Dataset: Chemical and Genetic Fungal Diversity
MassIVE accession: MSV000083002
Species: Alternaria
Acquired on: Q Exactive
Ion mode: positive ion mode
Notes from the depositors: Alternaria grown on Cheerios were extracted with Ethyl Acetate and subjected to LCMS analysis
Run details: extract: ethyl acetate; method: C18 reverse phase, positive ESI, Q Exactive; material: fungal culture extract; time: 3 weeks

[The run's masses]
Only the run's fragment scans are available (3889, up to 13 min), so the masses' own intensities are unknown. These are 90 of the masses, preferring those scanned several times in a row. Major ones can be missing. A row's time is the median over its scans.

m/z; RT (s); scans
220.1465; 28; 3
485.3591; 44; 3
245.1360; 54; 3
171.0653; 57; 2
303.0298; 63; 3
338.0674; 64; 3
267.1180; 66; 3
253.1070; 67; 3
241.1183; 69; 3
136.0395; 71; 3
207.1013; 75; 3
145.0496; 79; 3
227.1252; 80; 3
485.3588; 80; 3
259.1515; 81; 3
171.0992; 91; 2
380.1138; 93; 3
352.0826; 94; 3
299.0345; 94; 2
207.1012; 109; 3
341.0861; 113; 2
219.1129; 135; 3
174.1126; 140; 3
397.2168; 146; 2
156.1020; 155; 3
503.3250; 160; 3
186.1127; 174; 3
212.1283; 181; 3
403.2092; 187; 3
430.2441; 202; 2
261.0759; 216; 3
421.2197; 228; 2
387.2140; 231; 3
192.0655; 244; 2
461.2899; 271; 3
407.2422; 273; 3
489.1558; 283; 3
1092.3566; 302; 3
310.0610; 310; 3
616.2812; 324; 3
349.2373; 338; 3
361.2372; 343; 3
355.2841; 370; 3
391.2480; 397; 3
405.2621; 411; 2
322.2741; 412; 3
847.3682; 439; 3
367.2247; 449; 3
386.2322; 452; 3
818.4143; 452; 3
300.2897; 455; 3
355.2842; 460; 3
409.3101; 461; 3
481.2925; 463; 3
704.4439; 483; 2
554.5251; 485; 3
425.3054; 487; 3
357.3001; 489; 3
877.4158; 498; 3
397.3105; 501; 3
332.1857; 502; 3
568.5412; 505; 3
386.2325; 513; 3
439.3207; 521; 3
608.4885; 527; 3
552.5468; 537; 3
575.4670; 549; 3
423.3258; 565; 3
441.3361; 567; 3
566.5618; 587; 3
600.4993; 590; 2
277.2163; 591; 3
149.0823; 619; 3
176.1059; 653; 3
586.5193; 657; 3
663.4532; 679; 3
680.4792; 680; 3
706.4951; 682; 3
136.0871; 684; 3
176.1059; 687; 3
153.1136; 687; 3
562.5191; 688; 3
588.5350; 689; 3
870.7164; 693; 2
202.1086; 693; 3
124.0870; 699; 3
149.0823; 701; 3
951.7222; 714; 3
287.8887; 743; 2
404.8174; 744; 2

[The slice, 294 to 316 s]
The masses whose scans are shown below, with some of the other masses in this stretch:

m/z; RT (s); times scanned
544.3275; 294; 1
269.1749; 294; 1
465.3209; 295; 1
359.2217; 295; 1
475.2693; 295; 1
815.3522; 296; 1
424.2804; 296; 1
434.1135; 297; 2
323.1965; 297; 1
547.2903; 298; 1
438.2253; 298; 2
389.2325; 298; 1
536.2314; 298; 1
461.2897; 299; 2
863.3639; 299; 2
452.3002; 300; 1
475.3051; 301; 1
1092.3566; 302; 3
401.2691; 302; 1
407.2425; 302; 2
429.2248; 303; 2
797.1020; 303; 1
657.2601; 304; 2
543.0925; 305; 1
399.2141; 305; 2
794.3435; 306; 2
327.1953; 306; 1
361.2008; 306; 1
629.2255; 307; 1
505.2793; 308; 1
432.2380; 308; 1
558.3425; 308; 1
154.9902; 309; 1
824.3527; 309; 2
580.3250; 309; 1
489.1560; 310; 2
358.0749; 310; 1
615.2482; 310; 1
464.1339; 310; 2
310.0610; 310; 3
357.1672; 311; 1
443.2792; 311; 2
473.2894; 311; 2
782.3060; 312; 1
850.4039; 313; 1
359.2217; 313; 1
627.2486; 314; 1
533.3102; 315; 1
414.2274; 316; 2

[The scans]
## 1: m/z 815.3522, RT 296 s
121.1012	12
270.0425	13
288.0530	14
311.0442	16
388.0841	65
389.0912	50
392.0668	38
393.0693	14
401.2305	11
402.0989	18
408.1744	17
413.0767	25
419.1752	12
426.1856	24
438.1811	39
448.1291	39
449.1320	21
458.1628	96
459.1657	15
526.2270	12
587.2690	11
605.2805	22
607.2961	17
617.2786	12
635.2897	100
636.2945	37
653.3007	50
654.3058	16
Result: Precursor loses C6H10O5 to 653.3007, C6H12O6 to 635.2897.

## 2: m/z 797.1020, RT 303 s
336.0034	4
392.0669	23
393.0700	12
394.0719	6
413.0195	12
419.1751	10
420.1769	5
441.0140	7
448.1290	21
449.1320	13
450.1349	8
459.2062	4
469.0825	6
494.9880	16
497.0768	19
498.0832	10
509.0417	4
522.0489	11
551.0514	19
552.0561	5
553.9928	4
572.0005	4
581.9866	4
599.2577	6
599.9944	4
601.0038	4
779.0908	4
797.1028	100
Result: Precursor loses H2O to 779.0908.

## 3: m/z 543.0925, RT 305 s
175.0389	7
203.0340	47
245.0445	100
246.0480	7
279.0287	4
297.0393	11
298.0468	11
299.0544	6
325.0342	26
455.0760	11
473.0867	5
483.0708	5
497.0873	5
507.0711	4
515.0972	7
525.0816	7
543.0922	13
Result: Ion C29H19O11+, likely [M+H]+ of C29H18O11; structure open. (p = 0.89).
Peak assignments:
- 175.0389: C10H7O3+
- 203.0340: C11H7O4+
- 245.0445: C13H9O5+
- 297.0393: C16H9O6+
- 298.0468: C16H10O6+•
- 299.0544: C16H11O6+
- 325.0342: C17H9O7+
- 455.0760: C26H15O8+
- 473.0867: C26H17O9+
- 483.0708: C27H15O9+
- 497.0873: C28H17O9+
- 507.0711: C29H15O9+
- 515.0972: C28H19O10+
- 525.0816: C29H17O10+
- 543.0922: precursor

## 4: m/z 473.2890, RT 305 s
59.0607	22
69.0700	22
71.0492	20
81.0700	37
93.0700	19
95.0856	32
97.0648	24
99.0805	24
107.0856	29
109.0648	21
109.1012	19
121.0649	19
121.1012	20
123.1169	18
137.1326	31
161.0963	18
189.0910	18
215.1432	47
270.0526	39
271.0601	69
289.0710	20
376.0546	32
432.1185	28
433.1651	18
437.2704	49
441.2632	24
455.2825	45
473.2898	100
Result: Ion formula C28H41O6+; adduct and structure open. (p = 0.99).
Peak assignments:
- 69.0700: C5H9+
- 71.0492: C4H7O+
- 81.0700: C6H9+
- 93.0700: C7H9+
- 95.0856: C7H11+
- 97.0648: C6H9O+
- 99.0805: C6H11O+
- 107.0856: C8H11+
- 109.0648: C7H9O+
- 109.1012: C8H13+
- 121.0649: C8H9O+
- 123.1169: C9H15+
- 137.1326: C10H17+
- 161.0963: C11H13O+
- 189.0910: C12H13O2+
- 215.1432: C15H19O+
- 289.0710: C15H13O6+
- 441.2632: C27H37O5+
- 473.2898: precursor

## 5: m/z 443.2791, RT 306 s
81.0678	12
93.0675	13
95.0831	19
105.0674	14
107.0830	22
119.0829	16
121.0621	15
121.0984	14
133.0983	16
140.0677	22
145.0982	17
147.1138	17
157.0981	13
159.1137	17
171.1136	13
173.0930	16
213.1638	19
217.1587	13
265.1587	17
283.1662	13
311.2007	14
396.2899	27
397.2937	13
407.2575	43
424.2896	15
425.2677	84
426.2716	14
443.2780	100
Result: Ion formula C27H39O5+; adduct and structure open. A better scan would help confirm this. Much of the strong signal is not assigned to this ion.

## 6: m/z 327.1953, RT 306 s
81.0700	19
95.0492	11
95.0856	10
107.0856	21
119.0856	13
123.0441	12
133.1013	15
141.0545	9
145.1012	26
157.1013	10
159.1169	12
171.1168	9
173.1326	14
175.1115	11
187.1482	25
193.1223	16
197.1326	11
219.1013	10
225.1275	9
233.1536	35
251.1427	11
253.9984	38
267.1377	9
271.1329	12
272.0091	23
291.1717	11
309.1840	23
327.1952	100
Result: Ion formula C21H27O3+; adduct and structure open. (p = 1.00).
Peak assignments:
- 81.0700: C6H9+
- 95.0492: C6H7O+
- 95.0856: C7H11+
- 107.0856: C8H11+
- 119.0856: C9H11+
- 123.0441: C7H7O2+
- 133.1013: C10H13+
- 141.0545: C7H9O3+
- 145.1012: C11H13+
- 157.1013: C12H13+
- 159.1169: C12H15+
- 171.1168: C13H15+
- 173.1326: C13H17+
- 175.1115: C12H15O+
- 187.1482: C14H19+
- 193.1223: C12H17O2+
- 197.1326: C15H17+
- 219.1013: C13H15O3+
- 225.1275: C16H17O+
- 233.1536: C15H21O2+
- 251.1427: C18H19O+
- 267.1377: C18H19O2+
- 271.1329: C17H19O3+
- 309.1840: C21H25O2+
- 327.1952: precursor

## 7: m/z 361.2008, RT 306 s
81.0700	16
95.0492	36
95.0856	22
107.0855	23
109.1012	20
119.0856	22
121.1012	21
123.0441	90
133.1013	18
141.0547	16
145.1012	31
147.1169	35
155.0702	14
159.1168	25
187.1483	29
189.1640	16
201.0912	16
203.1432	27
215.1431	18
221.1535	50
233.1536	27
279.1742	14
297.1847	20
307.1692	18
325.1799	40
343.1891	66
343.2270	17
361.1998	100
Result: Ion C21H29O5+, likely [M+H]+ of C21H28O5; structure open. (p = 0.87). Class: Prenol lipids.
Peak assignments:
- 81.0700: C6H9+
- 95.0492: C6H7O+
- 95.0856: C7H11+
- 107.0855: C8H11+
- 109.1012: C8H13+
- 119.0856: C9H11+
- 123.0441: C7H7O2+
- 133.1013: C10H13+
- 141.0547: C7H9O3+
- 145.1012: C11H13+
- 147.1169: C11H15+
- 155.0702: C8H11O3+
- 159.1168: C12H15+
- 187.1483: C14H19+
- 189.1640: C14H21+
- 201.0912: C13H13O2+
- 203.1432: C14H19O+
- 215.1431: C15H19O+
- 221.1535: C14H21O2+
- 233.1536: C15H21O2+
- 279.1742: C20H23O+
- 297.1847: C20H25O2+
- 307.1692: C21H23O2+
- 325.1799: C21H25O3+
- 361.1998: precursor

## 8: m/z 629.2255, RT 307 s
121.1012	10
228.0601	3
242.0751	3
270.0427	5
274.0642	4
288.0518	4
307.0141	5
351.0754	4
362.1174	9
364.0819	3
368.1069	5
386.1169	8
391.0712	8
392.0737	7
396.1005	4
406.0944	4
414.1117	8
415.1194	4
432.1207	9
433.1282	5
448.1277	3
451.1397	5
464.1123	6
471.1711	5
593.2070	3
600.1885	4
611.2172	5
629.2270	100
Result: Candidate ion formulas, none certain: C36H34N2NaO7+ 0.10.

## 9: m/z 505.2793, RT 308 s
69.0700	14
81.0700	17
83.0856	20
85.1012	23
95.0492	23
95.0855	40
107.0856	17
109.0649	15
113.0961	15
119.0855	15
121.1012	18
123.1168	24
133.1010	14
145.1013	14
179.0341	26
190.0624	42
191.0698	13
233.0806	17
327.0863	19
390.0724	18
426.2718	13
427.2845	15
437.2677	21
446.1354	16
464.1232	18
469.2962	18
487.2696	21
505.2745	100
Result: Precursor loses H2O to 487.2696. Candidate ion formulas, none certain: C28H41O8+ 0.88. If right, neutral C28H40O8, [M+H]+. Under C28H41O8+: assigned product ions: 487.2696 C28H39O7+, 427.2845 C27H39O4+, 233.0806 C13H13O4+, 191.0698 C11H11O3+, 179.0341 C9H7O4+, 145.1013 C11H13+, 133.1010 C10H13+, 123.1168 C9H15+, 119.0855 C9H11+, 113.0961 C7H13O+, 109.0649 C7H9O+, 107.0856 C8H11+, 95.0855 C7H11+, 95.0492 C6H7O+, 85.1012 C6H13+, 83.0856 C6H11+, 81.0700 C6H9+, 69.0700 C5H9+.

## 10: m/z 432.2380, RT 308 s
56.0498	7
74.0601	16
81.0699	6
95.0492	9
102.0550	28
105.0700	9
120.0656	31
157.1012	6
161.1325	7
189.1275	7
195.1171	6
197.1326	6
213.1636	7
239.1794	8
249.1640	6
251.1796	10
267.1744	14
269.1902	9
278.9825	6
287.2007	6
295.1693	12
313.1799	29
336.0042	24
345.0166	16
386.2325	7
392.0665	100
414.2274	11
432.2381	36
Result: Best ion formula, uncertain: C24H34NO6+. (p = 0.77).
Peak assignments:
- 56.0498: C3H6N+
- 74.0601: C3H8NO+
- 81.0699: C6H9+
- 95.0492: C6H7O+
- 102.0550: C4H8NO2+
- 105.0700: C8H9+
- 120.0656: C4H10NO3+
- 157.1012: C12H13+
- 161.1325: C12H17+
- 189.1275: C13H17O+
- 195.1171: C15H15+
- 197.1326: C15H17+
- 213.1636: C16H21+
- 239.1794: C18H23+
- 249.1640: C19H21+
- 251.1796: C19H23+
- 267.1744: C19H23O+
- 269.1902: C19H25O+
- 287.2007: C19H27O2+
- 295.1693: C20H23O2+
- 313.1799: C20H25O3+
- 386.2325: C23H32NO4+
- 414.2274: C24H32NO5+
- 432.2381: precursor

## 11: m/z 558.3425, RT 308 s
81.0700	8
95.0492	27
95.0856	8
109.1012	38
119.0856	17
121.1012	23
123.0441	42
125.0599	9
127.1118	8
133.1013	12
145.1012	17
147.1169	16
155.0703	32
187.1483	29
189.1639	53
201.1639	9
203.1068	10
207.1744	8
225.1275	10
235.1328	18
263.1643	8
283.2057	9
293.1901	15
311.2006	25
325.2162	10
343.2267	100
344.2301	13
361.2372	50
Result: Best ion formula, uncertain: C32H48NO7+. A better scan would help confirm this. (p = 0.78).
Peak assignments:
- 81.0700: C6H9+
- 95.0492: C6H7O+
- 95.0856: C7H11+
- 109.1012: C8H13+
- 119.0856: C9H11+
- 123.0441: C7H7O2+
- 125.0599: C7H9O2+
- 127.1118: C8H15O+
- 133.1013: C10H13+
- 145.1012: C11H13+
- 147.1169: C11H15+
- 155.0703: C8H11O3+
- 187.1483: C14H19+
- 189.1639: C14H21+
- 201.1639: C15H21+
- 203.1068: C13H15O2+
- 207.1744: C14H23O+
- 225.1275: C16H17O+
- 235.1328: C14H19O3+
- 263.1643: C16H23O3+
- 283.2057: C20H27O+
- 293.1901: C21H25O+
- 311.2006: C21H27O2+
- 325.2162: C22H29O2+
- 343.2267: C22H31O3+
- 361.2372: C22H33O4+

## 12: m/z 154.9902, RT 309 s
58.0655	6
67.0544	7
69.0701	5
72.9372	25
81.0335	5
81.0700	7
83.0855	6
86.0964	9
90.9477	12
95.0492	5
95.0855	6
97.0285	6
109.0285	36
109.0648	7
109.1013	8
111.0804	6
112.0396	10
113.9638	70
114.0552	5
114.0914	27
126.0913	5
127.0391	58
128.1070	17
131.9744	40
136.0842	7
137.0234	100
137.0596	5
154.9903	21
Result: Likely iron adduct ion: FeC4H7N2O+. (p = 0.93)

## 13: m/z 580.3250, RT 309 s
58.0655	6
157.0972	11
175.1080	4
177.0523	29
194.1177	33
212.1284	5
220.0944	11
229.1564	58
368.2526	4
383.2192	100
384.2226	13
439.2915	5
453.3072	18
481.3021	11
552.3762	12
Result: Low-mass fragments fit 157.0972 C7H13N2O2+, 58.0655 C3H8N+.

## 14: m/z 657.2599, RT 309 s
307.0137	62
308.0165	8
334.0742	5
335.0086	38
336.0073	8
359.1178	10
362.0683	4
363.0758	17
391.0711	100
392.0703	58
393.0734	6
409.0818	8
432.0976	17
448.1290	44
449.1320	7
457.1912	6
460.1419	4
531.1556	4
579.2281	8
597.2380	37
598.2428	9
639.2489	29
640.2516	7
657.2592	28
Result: Precursor loses H2O to 639.2489, C2H4O2 to 597.2380.

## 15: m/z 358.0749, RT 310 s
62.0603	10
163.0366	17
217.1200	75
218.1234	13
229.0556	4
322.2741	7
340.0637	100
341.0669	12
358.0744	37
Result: Precursor loses H2O to 340.0637. Low-mass fragments fit 62.0603 C2H8NO+.

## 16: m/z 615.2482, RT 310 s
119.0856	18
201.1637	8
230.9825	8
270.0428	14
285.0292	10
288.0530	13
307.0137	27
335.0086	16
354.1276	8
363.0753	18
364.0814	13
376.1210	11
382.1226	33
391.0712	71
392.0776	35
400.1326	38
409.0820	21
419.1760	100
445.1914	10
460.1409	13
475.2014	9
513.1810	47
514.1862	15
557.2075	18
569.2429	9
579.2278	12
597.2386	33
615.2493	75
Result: Precursor loses H2O to 597.2386, 2 H2O to 579.2278. Low-mass fragments fit 119.0856 C9H11+. Candidate ion formulas, none certain: C30H39N4O8S+ 0.15.

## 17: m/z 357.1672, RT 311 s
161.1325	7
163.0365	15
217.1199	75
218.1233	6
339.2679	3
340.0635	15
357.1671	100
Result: Ion C19H26NaO5+, likely [M+Na]+ of C19H26O5; structure open. (p = 0.87).
Peak assignments:
- 161.1325: C12H17+
- 163.0365: C7H8NaO3+
- 217.1199: C12H18NaO2+
- 357.1671: precursor

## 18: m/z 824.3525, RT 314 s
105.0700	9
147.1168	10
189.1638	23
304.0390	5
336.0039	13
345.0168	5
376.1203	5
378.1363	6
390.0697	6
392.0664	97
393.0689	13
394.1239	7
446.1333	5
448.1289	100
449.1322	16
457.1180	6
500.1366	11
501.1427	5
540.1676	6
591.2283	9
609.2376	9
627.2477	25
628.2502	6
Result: Low-mass fragments fit 147.1168 C11H15+, 105.0700 C8H9+.

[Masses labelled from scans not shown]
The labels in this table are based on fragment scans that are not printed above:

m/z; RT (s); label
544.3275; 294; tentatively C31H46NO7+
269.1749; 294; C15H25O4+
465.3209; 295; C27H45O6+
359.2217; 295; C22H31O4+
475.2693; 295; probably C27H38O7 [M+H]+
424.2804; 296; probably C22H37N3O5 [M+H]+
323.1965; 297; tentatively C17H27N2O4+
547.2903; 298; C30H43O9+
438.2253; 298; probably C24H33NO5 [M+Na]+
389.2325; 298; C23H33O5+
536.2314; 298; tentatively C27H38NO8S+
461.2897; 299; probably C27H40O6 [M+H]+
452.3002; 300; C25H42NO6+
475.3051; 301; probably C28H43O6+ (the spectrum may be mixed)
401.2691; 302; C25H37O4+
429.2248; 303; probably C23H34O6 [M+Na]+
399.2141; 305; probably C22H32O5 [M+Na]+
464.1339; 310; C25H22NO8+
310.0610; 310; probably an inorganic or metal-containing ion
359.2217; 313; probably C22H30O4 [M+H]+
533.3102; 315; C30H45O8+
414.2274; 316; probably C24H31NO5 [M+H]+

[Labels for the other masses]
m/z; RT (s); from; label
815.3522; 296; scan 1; no label
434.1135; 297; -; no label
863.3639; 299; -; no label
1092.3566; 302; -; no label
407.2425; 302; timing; probably [M+H]+ of the molecule that gives 429.2248 (C23H34O6)
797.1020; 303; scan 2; no label
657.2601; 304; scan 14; no label
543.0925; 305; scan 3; probably C29H18O11 [M+H]+
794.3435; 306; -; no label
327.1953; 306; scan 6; C21H27O3+
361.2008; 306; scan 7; probably C21H28O5 [M+H]+
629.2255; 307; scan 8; no label
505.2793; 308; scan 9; no label
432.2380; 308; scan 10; tentatively C24H34NO6+
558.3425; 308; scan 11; tentatively C32H48NO7+
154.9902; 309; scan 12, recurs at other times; probably an iron adduct ion (perhaps background, or a peak's tail)
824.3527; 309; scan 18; no label
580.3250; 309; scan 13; no label
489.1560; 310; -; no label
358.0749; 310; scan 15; no label
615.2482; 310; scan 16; no label
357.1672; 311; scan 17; probably C19H26O5 [M+Na]+
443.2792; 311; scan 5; probably C27H39O5+ (the spectrum may be mixed)
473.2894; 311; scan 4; C28H41O6+
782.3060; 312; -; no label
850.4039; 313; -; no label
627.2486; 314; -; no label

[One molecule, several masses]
- At 303 s, 2 masses probably come from one molecule, C23H34O6: 429.2248 [M+Na]+ and 407.2425 [M+H]+.